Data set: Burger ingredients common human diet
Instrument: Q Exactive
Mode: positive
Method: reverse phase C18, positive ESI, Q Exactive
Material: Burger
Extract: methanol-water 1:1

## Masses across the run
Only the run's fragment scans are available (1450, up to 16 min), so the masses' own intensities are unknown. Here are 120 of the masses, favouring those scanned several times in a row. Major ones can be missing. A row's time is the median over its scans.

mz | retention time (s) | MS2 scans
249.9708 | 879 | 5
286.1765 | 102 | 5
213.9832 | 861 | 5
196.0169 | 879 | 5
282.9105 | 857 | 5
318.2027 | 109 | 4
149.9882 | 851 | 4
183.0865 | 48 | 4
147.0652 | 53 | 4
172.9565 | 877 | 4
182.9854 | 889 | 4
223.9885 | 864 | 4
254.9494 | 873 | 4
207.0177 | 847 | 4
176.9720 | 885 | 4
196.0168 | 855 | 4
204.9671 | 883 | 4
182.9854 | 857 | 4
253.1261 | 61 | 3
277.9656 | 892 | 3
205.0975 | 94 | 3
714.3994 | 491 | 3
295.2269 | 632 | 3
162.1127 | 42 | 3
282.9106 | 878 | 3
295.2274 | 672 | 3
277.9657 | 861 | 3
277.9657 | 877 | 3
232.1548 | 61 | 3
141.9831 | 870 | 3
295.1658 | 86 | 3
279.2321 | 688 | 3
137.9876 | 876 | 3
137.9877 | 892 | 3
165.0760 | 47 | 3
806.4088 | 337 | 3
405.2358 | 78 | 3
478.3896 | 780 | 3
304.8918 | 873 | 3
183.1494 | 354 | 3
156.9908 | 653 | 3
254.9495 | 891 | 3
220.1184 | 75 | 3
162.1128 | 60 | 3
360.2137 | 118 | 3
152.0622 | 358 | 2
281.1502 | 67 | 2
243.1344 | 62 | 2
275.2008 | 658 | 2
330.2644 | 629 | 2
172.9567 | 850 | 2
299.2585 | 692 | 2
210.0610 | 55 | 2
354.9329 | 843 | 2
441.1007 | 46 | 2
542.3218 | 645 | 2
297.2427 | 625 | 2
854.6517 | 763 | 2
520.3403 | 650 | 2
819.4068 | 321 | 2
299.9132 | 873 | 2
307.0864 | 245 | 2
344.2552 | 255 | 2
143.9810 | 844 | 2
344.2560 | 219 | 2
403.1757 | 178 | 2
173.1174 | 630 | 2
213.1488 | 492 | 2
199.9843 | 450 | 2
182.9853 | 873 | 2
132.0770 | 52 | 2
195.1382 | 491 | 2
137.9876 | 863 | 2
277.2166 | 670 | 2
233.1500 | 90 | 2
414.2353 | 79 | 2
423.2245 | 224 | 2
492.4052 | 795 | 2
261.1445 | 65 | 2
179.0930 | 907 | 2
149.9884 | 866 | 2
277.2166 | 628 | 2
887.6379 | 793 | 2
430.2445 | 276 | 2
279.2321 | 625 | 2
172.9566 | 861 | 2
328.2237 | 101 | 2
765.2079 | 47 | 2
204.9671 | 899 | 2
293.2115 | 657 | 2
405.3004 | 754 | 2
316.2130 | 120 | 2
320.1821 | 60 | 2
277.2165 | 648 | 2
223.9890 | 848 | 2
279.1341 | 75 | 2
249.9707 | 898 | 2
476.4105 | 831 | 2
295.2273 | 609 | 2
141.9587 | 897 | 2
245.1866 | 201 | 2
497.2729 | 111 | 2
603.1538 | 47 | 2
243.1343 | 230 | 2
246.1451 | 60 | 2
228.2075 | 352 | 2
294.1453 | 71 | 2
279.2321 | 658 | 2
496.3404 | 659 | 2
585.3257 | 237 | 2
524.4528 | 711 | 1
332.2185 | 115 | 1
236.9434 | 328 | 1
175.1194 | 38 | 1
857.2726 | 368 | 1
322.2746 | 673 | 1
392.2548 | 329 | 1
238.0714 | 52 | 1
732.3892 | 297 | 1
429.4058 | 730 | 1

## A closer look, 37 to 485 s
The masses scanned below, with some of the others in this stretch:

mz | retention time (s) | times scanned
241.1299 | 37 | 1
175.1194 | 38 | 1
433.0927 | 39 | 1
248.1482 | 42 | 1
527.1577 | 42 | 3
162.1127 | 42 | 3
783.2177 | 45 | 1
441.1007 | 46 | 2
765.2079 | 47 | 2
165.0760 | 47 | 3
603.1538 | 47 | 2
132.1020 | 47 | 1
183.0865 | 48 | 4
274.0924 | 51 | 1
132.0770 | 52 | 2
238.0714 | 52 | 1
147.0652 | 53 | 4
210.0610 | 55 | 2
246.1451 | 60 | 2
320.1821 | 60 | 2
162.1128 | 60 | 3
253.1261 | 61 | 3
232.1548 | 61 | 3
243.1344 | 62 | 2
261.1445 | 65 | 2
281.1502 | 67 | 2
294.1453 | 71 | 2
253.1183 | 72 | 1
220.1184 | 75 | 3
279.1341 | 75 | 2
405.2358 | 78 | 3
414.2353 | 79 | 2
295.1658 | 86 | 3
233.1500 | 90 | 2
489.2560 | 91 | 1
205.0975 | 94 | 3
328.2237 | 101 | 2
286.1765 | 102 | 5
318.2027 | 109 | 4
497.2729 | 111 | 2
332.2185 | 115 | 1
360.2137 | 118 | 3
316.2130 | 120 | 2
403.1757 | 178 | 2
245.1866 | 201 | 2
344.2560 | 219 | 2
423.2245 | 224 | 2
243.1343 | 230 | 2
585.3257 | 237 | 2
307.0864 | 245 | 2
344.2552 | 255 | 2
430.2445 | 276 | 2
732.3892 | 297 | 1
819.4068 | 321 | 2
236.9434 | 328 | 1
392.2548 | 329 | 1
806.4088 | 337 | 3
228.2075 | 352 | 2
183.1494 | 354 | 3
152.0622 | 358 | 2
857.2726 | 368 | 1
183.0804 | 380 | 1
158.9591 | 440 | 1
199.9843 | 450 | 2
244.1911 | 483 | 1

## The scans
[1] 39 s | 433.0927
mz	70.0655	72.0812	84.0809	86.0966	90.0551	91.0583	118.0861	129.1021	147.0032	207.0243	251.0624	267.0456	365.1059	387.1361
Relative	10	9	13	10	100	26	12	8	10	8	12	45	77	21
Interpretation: Fragments with one fitting formula: 129.1021 C6H13N2O+, 118.0861 C5H12NO2+, 90.0551 C3H8NO2+, 86.0966 C5H12N+, 84.0809 C5H10N+, 72.0812 C4H10N+, 70.0655 C4H8N+. No formula scored well. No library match.

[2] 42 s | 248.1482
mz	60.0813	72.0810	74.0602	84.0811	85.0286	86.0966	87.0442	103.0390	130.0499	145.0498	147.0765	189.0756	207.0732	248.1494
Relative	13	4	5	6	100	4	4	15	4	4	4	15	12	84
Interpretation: Neutral losses: C3H9N to 189.0756. Fragments with one fitting formula: 103.0390 C4H7O3+, 85.0286 C4H5O2+, 84.0811 C5H10N+, 60.0813 C3H10N+. No formula scored well. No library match.

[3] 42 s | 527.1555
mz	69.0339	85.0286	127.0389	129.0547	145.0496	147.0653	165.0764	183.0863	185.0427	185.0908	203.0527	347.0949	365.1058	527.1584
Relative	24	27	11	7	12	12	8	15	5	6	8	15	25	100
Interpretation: Fragments with one fitting formula: 165.0764 C6H13O5+, 147.0653 C6H11O4+, 145.0496 C6H9O4+, 129.0547 C6H9O3+, 127.0389 C6H7O3+, 85.0286 C4H5O2+, 69.0339 C4H5O+. No formula scored well. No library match.

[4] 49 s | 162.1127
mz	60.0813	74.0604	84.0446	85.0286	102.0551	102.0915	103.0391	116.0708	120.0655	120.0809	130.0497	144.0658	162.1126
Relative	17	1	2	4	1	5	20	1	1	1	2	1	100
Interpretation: The ion is C7H16NO3+. Confidence 1.00.
Fragment ions: 60.0813 C3H10N+ (C4H6O3 lost) | 84.0446 C4H6NO+ | 85.0286 C4H5O2+ | 102.0915 C5H12NO+ (C2H4O2 lost) | 103.0391 C4H7O3+ (C3H9N lost) | 116.0708 C5H10NO2+ (C2H6O lost) | 162.1126 C7H16NO3+ (precursor)

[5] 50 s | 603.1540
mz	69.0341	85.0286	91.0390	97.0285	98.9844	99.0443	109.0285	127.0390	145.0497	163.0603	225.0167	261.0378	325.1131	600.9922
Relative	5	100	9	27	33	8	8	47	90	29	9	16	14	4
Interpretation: Level 4: C18H36O20P+.
Fragment ions: 69.0341 C4H5O+ | 85.0286 C4H5O2+ | 91.0390 C3H7O3+ | 97.0285 C5H5O2+ | 98.9844 H4O4P+ | 99.0443 C5H7O2+ | 109.0285 C6H5O2+ | 127.0390 C6H7O3+ | 145.0497 C6H9O4+ | 163.0603 C6H11O5+ | 225.0167 C6H10O7P+ | 261.0378 C6H14O9P+ | 325.1131 C12H21O10+

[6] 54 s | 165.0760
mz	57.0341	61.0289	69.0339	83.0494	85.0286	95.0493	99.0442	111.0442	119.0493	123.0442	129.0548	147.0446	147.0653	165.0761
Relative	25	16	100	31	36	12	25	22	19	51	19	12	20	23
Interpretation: The ion is C6H13O5+. Confidence 1.00.
Fragment ions: 57.0341 C3H5O+ (C3H8O4 lost) | 61.0289 C2H5O2+ (C4H8O3 lost) | 69.0339 C4H5O+ | 83.0494 C5H7O+ | 85.0286 C4H5O2+ | 99.0442 C5H7O2+ | 111.0442 C6H7O2+ (3 H2O lost) | 129.0548 C6H9O3+ (2 H2O lost) | 147.0653 C6H11O4+ (H2O lost) | 165.0761 C6H13O5+ (precursor)

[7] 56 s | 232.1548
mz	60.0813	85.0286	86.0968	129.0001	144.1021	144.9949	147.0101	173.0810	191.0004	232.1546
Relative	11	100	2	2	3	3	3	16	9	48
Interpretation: Lipid: CAR 4:0 (C11H21NO4, [M+H]+).
Fragment ions: 60.0813 C3H10N+ (C8H12O4 lost) | 85.0286 C4H5O2+ (C7H17NO2 lost) | 173.0810 C8H13O4+ (C3H9N lost) | 232.1546 C11H22NO4+ (precursor)

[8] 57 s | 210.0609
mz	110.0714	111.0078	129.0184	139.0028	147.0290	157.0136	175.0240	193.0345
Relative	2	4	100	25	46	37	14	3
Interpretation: [M+NH4]+, C6H8O7, O=C(O)CC(O)(CC(=O)O)C(=O)O, Citric acid [level 2].
Fragment ions: 111.0078 C5H3O3+ | 129.0184 C5H5O4+ | 147.0290 C5H7O5+ (CH5NO2 lost) | 157.0136 C6H5O5+ (2 H2O + NH3 lost) | 175.0240 C6H7O6+ (H2O + NH3 lost) | 193.0345 C6H9O7+ (NH3 lost)

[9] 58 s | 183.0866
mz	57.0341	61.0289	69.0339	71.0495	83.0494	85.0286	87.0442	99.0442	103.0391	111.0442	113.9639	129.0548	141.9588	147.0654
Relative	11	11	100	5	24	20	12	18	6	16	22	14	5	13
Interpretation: Tentative: Mannitol (C6H14O6, [M+H]+), C(O)C(O)C(O)C(O)C(O)CO, or a close isomer.
Fragment ions: 57.0341 C3H5O+ | 61.0289 C2H5O2+ (C4H10O4 lost) | 69.0339 C4H5O+ | 71.0495 C4H7O+ | 83.0494 C5H7O+ | 85.0286 C4H5O2+ | 87.0442 C4H7O2+ | 99.0442 C5H7O2+ | 103.0391 C4H7O3+ | 111.0442 C6H7O2+ | 129.0548 C6H9O3+ (3 H2O lost) | 147.0654 C6H11O4+ (2 H2O lost)

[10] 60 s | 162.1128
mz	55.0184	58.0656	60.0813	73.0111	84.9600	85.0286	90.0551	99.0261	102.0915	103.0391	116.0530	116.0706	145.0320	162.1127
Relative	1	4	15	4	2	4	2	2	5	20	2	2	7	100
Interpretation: The ion is C7H16NO3+. Confidence 1.00.
Fragment ions: 55.0184 C3H3O+ | 58.0656 C3H8N+ (C4H8O3 lost) | 60.0813 C3H10N+ (C4H6O3 lost) | 85.0286 C4H5O2+ | 90.0551 C3H8NO2+ (C4H8O lost) | 102.0915 C5H12NO+ (C2H4O2 lost) | 103.0391 C4H7O3+ (C3H9N lost) | 116.0706 C5H10NO2+ (C2H6O lost) | 162.1127 C7H16NO3+ (precursor)

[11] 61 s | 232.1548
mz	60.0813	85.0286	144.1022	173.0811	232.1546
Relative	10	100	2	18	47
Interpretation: CAR 4:0, C11H22NO4, [M]+ (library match). The spectrum gives chain length, not branching or attachment site.
Fragment ions: 60.0813 C3H10N+ (C8H12O4 lost) | 85.0286 C4H5O2+ (C7H17NO2 lost) | 144.1022 C7H14NO2+ (C4H8O2 lost) | 173.0811 C8H13O4+ (C3H9N lost) | 232.1546 C11H22NO4+ (precursor)

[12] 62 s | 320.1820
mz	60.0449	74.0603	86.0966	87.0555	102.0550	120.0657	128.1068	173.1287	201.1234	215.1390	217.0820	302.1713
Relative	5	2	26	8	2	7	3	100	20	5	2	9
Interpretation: Ion C13H26N3O6+, likely [M+H]+ of C13H25N3O6; structure open. Confidence 0.99. Likely class: Polypeptides.
Ranked candidates for C13H25N3O6 [M+H]+: Ser-Ile-Thr, CCC(C)C(NC(=O)C(N)CO)C(=O)NC(C(=O)O)C(C)O: 0.43 | Ser-Leu-Thr, CC(C)CC(NC(=O)C(N)CO)C(=O)NC(C(=O)O)C(C)O: 0.07 | none of these: 0.50
Fragment ions: 60.0449 C2H6NO+ | 86.0966 C5H12N+ | 87.0555 C3H7N2O+ | 120.0657 C4H10NO3+ | 173.1287 C8H17N2O2+ (C5H9NO4 lost) | 201.1234 C9H17N2O3+ (C4H9NO3 lost) | 215.1390 C10H19N2O3+ (C3H7NO3 lost) | 302.1713 C13H24N3O5+ (H2O lost)

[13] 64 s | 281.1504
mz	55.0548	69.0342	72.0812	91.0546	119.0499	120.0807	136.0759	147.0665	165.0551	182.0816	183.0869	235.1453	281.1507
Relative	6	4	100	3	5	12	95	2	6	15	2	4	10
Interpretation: [M+H]+ of C14H20N2O4. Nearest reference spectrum Val-Tyr, O=C(O)C(Cc1ccc(O)cc1)NC(=O)C(N)C(C)C; the fit is partial, so an isomer is as likely. Alternative with the same formula: Tyrosyl-Valine (CC(C)C(NC(=O)C(N)Cc1ccc(O)cc1)C(=O)O).
Fragment ions: 55.0548 C4H7+ | 72.0812 C4H10N+ | 91.0546 C7H7+ (C7H14N2O4 lost) | 119.0499 C8H7O+ (C6H14N2O3 lost) | 136.0759 C8H10NO+ (C6H11NO3 lost) | 165.0551 C9H9O3+ (C5H12N2O lost) | 182.0816 C9H12NO3+ (C5H9NO lost) | 235.1453 C13H19N2O2+ (CH2O2 lost) | 281.1507 C14H21N2O4+ (precursor)

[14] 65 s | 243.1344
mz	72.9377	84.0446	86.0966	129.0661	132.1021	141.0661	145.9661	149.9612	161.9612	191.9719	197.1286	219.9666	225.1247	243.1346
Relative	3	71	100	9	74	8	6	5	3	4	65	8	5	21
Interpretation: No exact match. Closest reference: Pyroglutamylvaline, CC(C)C(NC(=O)C1CCC(=O)N1)C(=O)O ([M+H]+ 229.1183), shifted by +14.0157 (+CH2). (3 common, 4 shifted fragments) Ion C11H19N2O4+, neutral C11H18N2O4. Reads as one more CH2 (methylated form or homolog). Treat the relationship as a lead only.
Fragment ions: 84.0446 C4H6NO+ (C7H13NO3 lost) | 86.0966 C5H12N+ (C6H7NO4 lost) | 129.0661 C5H9N2O2+ (C6H10O2 lost) | 132.1021 C6H14NO2+ (C5H5NO2 lost) | 197.1286 C10H17N2O2+ (CH2O2 lost) | 243.1346 C11H19N2O4+ (precursor)

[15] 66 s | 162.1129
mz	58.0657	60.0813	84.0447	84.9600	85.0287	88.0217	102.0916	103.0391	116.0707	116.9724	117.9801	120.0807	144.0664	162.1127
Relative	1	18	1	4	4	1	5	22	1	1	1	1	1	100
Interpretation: The ion is C7H16NO3+. Confidence 1.00. Likely class: Organonitrogen compounds.
Fragment ions: 60.0813 C3H10N+ (C4H6O3 lost) | 85.0287 C4H5O2+ | 102.0916 C5H12NO+ (C2H4O2 lost) | 103.0391 C4H7O3+ (C3H9N lost) | 116.0707 C5H10NO2+ (C2H6O lost) | 162.1127 C7H16NO3+ (precursor)

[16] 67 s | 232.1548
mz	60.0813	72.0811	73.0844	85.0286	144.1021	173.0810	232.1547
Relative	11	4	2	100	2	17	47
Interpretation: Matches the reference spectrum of CAR 4:0: C11H22NO4, ion [M]+.
Fragment ions: 60.0813 C3H10N+ (C8H12O4 lost) | 85.0286 C4H5O2+ (C7H17NO2 lost) | 144.1021 C7H14NO2+ (C4H8O2 lost) | 173.0810 C8H13O4+ (C3H9N lost) | 232.1547 C11H22NO4+ (precursor)

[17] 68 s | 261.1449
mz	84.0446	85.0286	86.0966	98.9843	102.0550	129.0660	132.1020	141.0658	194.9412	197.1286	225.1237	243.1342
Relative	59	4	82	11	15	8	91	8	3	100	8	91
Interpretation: Ion C11H21N2O5+, likely [M+H]+ of C11H20N2O5; structure open. Confidence 0.97.
Ranked candidates for C11H20N2O5 [M+H]+: Glu-Leu, CC(C)CC(NC(=O)C(N)CCC(=O)O)C(=O)O: 0.50 | glutamylisoleucine, CCC(C)C(NC(=O)C(N)CCC(=O)O)C(=O)O: 0.04 | none of these: 0.46
Fragment ions: 84.0446 C4H6NO+ (C7H15NO4 lost) | 86.0966 C5H12N+ (C6H9NO5 lost) | 102.0550 C4H8NO2+ (C7H13NO3 lost) | 129.0660 C5H9N2O2+ (C6H12O3 lost) | 132.1020 C6H14NO2+ (C5H7NO3 lost) | 141.0658 C6H9N2O2+ (C5H12O3 lost) | 197.1286 C10H17N2O2+ (CH2O2 + H2O lost) | 225.1237 C11H17N2O3+ (2 H2O lost) | 243.1342 C11H19N2O4+ (H2O lost)

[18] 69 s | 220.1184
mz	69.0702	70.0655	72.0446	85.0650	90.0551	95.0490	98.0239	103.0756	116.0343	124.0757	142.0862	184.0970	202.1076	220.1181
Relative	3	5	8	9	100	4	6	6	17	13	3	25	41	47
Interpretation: Putatively pantothenic acid (C9H17NO5, [M+H]+): CC(C)(CO)C(O)C(=O)NCCC(=O)O.
Fragment ions: 69.0702 C5H9+ (C4H9NO5 lost) | 72.0446 C3H6NO+ (C6H12O4 lost) | 85.0650 C5H9O+ (C4H9NO4 lost) | 90.0551 C3H8NO2+ (C6H10O3 lost) | 95.0490 C6H7O+ | 98.0239 C4H4NO2+ | 103.0756 C5H11O2+ from *C(O)C(C)(C)CO | 116.0343 C4H6NO3+ from *C(=O)NCCC(=O)O | 124.0757 C7H10NO+ | 142.0862 C7H12NO2+ (C2H6O3 lost) | 184.0970 C9H14NO3+ (2 H2O lost) | 202.1076 C9H16NO4+ (H2O lost) | 220.1181 C9H18NO5+ (precursor)

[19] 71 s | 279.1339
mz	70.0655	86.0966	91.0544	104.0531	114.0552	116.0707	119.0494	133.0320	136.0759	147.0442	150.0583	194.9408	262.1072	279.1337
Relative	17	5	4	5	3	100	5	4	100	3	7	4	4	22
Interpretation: tyrosyl-proline, C14H18N2O4, [M+H]+, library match (level 2). SMILES NC(Cc1ccc(O)cc1)C(=O)N1CCCC1C(=O)O.
Fragment ions: 70.0655 C4H8N+ pyrrolinium (proline/pyrrolidine immonium) | 86.0966 C5H12N+ (C9H7NO4 lost) | 91.0544 C7H7+ benzyl/tropylium | 114.0552 C5H8NO2+ from *N1CCCC1C(=O)O | 116.0707 C5H10NO2+ from *N1CCCC1C(=O)O | 119.0494 C8H7O+ (C6H12N2O3 lost) | 136.0759 C8H10NO+ tyrosine immonium | 147.0442 C9H7O2+ (C5H12N2O2 lost) | 262.1072 C14H16NO4+ (NH3 lost) | 279.1337 C14H19N2O4+ (precursor)

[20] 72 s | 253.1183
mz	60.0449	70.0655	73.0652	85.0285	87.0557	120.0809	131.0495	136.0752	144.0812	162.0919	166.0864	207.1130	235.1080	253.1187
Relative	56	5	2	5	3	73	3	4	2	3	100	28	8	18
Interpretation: Level 3: C12H16N2O4 | [M+H]+ | Ser-phe or isomer | NC(CO)C(=O)NC(Cc1ccccc1)C(=O)O.
Fragment ions: 60.0449 C2H6NO+ (C10H11NO3 lost) | 70.0655 C4H8N+ (C8H9NO4 lost) | 85.0285 C4H5O2+ (C8H12N2O2 lost) | 87.0557 C3H7N2O+ (C9H10O3 lost) | 120.0809 C8H10N+ (C4H7NO4 lost) | 131.0495 C9H7O+ (C3H10N2O3 lost) | 136.0752 C8H10NO+ (C4H7NO3 lost) | 144.0812 C10H10N+ (C2H7NO4 lost) | 162.0919 C10H12NO+ (C2H5NO3 lost) | 166.0864 C9H12NO2+ (C3H5NO2 lost) | 207.1130 C11H15N2O2+ (CH2O2 lost) | 235.1080 C12H15N2O3+ (H2O lost) | 253.1187 C12H17N2O4+ (precursor)

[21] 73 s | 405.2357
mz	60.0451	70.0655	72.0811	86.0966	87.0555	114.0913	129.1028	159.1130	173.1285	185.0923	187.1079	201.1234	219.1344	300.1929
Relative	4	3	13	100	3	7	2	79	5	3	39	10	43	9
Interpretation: Ion C17H33N4O7+, likely [M+H]+ of C17H32N4O7; structure open. Confidence 1.00.
Ranked candidates for C17H32N4O7 [M+H]+: CC(C)CC(NC(=O)C(NC(=O)C(N)CO)C(C)C)C(=O)NC(CO)C(=O)O: 0.44 | CCC(C)C(NC(=O)C(NC(=O)C(N)CO)C(C)C)C(=O)NC(CO)C(=O)O (in silico): 0.04 | none of these: 0.52
Fragment ions: 72.0811 C4H10N+ | 86.0966 C5H12N+ | 114.0913 C6H12NO+ | 159.1130 C7H15N2O2+ | 173.1285 C8H17N2O2+ | 187.1079 C8H15N2O3+ | 201.1234 C9H17N2O3+ | 219.1344 C9H19N2O4+ (C8H14N2O3 lost) | 300.1929 C14H26N3O4+ (C3H7NO3 lost)

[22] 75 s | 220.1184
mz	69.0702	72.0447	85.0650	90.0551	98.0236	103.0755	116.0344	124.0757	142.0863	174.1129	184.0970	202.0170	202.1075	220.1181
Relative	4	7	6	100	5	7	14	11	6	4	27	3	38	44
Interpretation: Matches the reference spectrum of pantothenic acid. Formula C9H17NO5, ion [M+H]+, structure CC(C)(CO)C(O)C(=O)NCCC(=O)O.
Fragment ions: 69.0702 C5H9+ (C4H9NO5 lost) | 72.0447 C3H6NO+ (C6H12O4 lost) | 85.0650 C5H9O+ (C4H9NO4 lost) | 90.0551 C3H8NO2+ (C6H10O3 lost) | 98.0236 C4H4NO2+ | 103.0755 C5H11O2+ from *C(O)C(C)(C)CO | 116.0344 C4H6NO3+ from *C(=O)NCCC(=O)O | 124.0757 C7H10NO+ | 142.0863 C7H12NO2+ (C2H6O3 lost) | 174.1129 C8H16NO3+ (CH2O2 lost) | 184.0970 C9H14NO3+ (2 H2O lost) | 202.1075 C9H16NO4+ (H2O lost) | 220.1181 C9H18NO5+ (precursor)

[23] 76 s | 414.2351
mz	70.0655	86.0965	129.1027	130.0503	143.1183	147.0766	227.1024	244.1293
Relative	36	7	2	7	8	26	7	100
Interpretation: Ion C18H32N5O6+, likely [M+H]+ of C18H31N5O6; structure open. Confidence 1.00. Likely class: Polypeptides.
Ranked candidates for C18H31N5O6 [M+H]+: CC(C)CC(NC(=O)CN)C(=O)N1CCCC1C(=O)NC(CCC(N)=O)C(=O)O (in silico): 0.06 | CCC(C)C(NC(=O)CN)C(=O)N1CCCC1C(=O)NC(CCC(N)=O)C(=O)O (in silico): 0.05 | none of these: 0.89
Fragment ions: 70.0655 C4H8N+ | 86.0965 C5H12N+ | 130.0503 C5H8NO3+ | 143.1183 C7H15N2O+ | 147.0766 C5H11N2O3+ | 227.1024 C10H15N2O4+ (C8H17N3O2 lost) | 244.1293 C10H18N3O4+ (C8H14N2O2 lost)

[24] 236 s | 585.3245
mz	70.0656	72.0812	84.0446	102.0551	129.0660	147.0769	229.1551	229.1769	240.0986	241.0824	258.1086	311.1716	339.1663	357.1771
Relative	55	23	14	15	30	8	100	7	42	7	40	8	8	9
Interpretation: Ion C26H45N6O9+, likely [M+H]+ of C26H44N6O9; structure open. Confidence 0.82.
Fragment ions: 70.0656 C4H8N+ | 72.0812 C4H10N+ | 84.0446 C4H6NO+ | 102.0551 C4H8NO2+ | 129.0660 C5H9N2O2+ | 147.0769 C5H11N2O3+ | 229.1551 C11H21N2O3+ | 229.1769 C9H21N6O+ | 240.0986 C10H14N3O4+ | 241.0824 C10H13N2O5+ | 258.1086 C10H16N3O5+ | 311.1716 C14H23N4O4+ | 357.1771 C15H25N4O6+

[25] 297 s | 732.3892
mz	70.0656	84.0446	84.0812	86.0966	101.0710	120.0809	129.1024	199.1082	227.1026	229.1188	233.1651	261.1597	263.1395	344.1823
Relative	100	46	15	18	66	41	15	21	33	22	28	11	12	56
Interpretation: Fragments with one fitting formula: 129.1024 C6H13N2O+, 120.0809 C8H10N+, 101.0710 C4H9N2O+, 86.0966 C5H12N+, 84.0812 C5H10N+, 84.0446 C4H6NO+, 70.0656 C4H8N+. No formula scored well. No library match.

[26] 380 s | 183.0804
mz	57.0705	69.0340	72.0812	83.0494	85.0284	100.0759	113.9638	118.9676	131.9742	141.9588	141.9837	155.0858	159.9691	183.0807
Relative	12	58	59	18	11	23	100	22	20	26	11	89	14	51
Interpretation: Ion formula probably C13H11O+. The call may need more than this one scan. Much of the strong signal is not assigned to this ion.

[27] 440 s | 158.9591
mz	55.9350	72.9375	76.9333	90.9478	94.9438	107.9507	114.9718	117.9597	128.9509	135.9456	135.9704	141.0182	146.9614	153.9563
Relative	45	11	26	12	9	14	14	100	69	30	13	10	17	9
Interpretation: Reads as inorganic or metal-containing ion. Confidence 0.80.

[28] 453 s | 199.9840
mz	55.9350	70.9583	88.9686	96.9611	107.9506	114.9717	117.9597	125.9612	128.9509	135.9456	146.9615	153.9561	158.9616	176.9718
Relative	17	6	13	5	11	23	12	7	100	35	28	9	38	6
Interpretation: Reads as inorganic or metal-containing ion. Confidence 0.80.

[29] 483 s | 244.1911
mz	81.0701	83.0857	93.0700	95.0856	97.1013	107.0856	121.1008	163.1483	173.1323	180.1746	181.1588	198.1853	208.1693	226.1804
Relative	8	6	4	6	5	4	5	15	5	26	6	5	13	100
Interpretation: Ion C13H26NO3+, likely [M+H]+ of C13H25NO3; structure open. Confidence 0.99.
Ranked candidates for C13H25NO3 [M+H]+: 13-amino-13-oxotridecanoic acid, NC(=O)CCCCCCCCCCCC(=O)O (in silico): 0.21 | none of these: 0.79
Fragment ions: 81.0701 C6H9+ (C7H17NO3 lost) | 83.0857 C6H11+ (C7H15NO3 lost) | 95.0856 C7H11+ (C6H15NO3 lost) | 97.1013 C7H13+ (C6H13NO3 lost) | 107.0856 C8H11+ | 121.1008 C9H13+ | 163.1483 C12H19+ | 173.1323 C13H17+ | 180.1746 C12H22N+ (CH2O2 + H2O lost) | 181.1588 C12H21O+ (CH5NO2 lost) | 198.1853 C12H24NO+ (CH2O2 lost) | 208.1693 C13H22NO+ (2 H2O lost) | 226.1804 C13H24NO2+ (H2O lost)

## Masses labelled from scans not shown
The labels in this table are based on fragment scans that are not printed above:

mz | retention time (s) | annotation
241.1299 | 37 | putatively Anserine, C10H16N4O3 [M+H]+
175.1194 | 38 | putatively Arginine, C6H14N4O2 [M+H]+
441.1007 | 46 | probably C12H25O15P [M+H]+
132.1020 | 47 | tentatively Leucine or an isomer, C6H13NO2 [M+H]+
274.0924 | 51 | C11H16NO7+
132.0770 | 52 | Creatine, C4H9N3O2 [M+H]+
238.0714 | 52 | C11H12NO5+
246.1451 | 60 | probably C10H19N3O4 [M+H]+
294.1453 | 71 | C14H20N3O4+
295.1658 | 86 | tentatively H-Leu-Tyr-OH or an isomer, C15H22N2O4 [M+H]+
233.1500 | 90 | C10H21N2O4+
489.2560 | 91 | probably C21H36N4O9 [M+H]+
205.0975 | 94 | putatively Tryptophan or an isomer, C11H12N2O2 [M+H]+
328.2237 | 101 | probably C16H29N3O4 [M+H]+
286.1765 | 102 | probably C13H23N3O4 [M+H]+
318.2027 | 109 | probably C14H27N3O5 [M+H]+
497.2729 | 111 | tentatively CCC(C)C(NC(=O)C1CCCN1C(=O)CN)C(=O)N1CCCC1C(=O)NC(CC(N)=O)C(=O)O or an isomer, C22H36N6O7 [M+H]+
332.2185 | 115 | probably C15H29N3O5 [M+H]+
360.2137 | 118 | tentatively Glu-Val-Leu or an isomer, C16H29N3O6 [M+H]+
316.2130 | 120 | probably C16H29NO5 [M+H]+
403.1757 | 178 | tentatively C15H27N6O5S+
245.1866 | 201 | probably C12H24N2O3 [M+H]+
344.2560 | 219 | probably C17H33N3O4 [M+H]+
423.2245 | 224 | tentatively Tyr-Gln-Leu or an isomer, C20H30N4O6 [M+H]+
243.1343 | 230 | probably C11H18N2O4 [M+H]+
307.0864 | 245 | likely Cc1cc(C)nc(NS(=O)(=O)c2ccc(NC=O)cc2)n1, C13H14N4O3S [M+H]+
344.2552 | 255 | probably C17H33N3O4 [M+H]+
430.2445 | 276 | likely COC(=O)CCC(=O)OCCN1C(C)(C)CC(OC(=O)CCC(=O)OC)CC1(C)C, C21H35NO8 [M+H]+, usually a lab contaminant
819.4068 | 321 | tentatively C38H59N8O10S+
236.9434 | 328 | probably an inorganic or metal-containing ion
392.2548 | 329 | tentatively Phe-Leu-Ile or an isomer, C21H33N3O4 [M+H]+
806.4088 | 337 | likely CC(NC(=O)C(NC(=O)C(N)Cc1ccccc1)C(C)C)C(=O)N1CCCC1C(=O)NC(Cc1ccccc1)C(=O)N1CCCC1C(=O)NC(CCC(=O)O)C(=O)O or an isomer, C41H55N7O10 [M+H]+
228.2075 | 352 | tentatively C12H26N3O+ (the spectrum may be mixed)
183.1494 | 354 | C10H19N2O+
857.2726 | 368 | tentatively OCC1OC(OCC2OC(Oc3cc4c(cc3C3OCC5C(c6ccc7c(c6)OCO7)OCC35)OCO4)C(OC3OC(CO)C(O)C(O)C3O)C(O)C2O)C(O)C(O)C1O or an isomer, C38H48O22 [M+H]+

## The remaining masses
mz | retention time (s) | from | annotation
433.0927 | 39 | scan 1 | unknown
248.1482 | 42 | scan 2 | unknown
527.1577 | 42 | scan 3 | unknown
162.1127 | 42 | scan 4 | C7H16NO3+
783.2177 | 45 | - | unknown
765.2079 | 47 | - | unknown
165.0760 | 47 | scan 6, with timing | probably [M+H-H2O]+ of the molecule that gives 183.0865 (tentatively Mannitol or an isomer)
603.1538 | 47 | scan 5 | C18H36O20P+
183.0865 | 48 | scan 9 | tentatively Mannitol or an isomer, C6H14O6 [M+H]+
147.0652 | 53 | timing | probably [M+H-2H2O]+ of the molecule that gives 183.0865 (tentatively Mannitol or an isomer)
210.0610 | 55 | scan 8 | putatively Citric acid, C6H8O7 [M+NH4]+
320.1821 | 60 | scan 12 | probably C13H25N3O6 [M+H]+
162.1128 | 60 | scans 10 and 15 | C7H16NO3+
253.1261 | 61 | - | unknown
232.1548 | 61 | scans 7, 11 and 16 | CAR 4:0, C11H21NO4 [M+H]+
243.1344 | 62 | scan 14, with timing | probably [M+H-H2O]+ of the molecule that gives 261.1445 (C11H20N2O5)
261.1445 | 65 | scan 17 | probably C11H20N2O5 [M+H]+
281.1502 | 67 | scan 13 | tentatively Val-Tyr or an isomer, C14H20N2O4 [M+H]+
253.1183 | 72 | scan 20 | tentatively Ser-phe or an isomer, C12H16N2O4 [M+H]+
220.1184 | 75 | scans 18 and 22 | putatively pantothenic acid, C9H17NO5 [M+H]+
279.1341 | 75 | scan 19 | putatively tyrosyl-proline, C14H18N2O4 [M+H]+
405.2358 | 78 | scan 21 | probably C17H32N4O7 [M+H]+
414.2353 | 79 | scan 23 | probably C18H31N5O6 [M+H]+
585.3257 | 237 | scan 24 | probably C26H44N6O9 [M+H]+
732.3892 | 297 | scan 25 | unknown
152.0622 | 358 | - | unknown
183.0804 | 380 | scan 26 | tentatively C13H11O+ (the spectrum may be mixed)
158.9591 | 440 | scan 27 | probably an inorganic or metal-containing ion
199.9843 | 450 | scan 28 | probably an inorganic or metal-containing ion
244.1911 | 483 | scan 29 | probably C13H25NO3 [M+H]+

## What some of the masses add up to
- At 48 s, 3 masses probably come from one molecule, tentatively Mannitol or an isomer (C6H14O6): 183.0865 [M+H]+, 165.0760 [M+H-H2O]+ and 147.0652 [M+H-2H2O]+.
- At 65 s, 2 masses probably come from one molecule, C11H20N2O5: 261.1445 [M+H]+ and 243.1344 [M+H-H2O]+.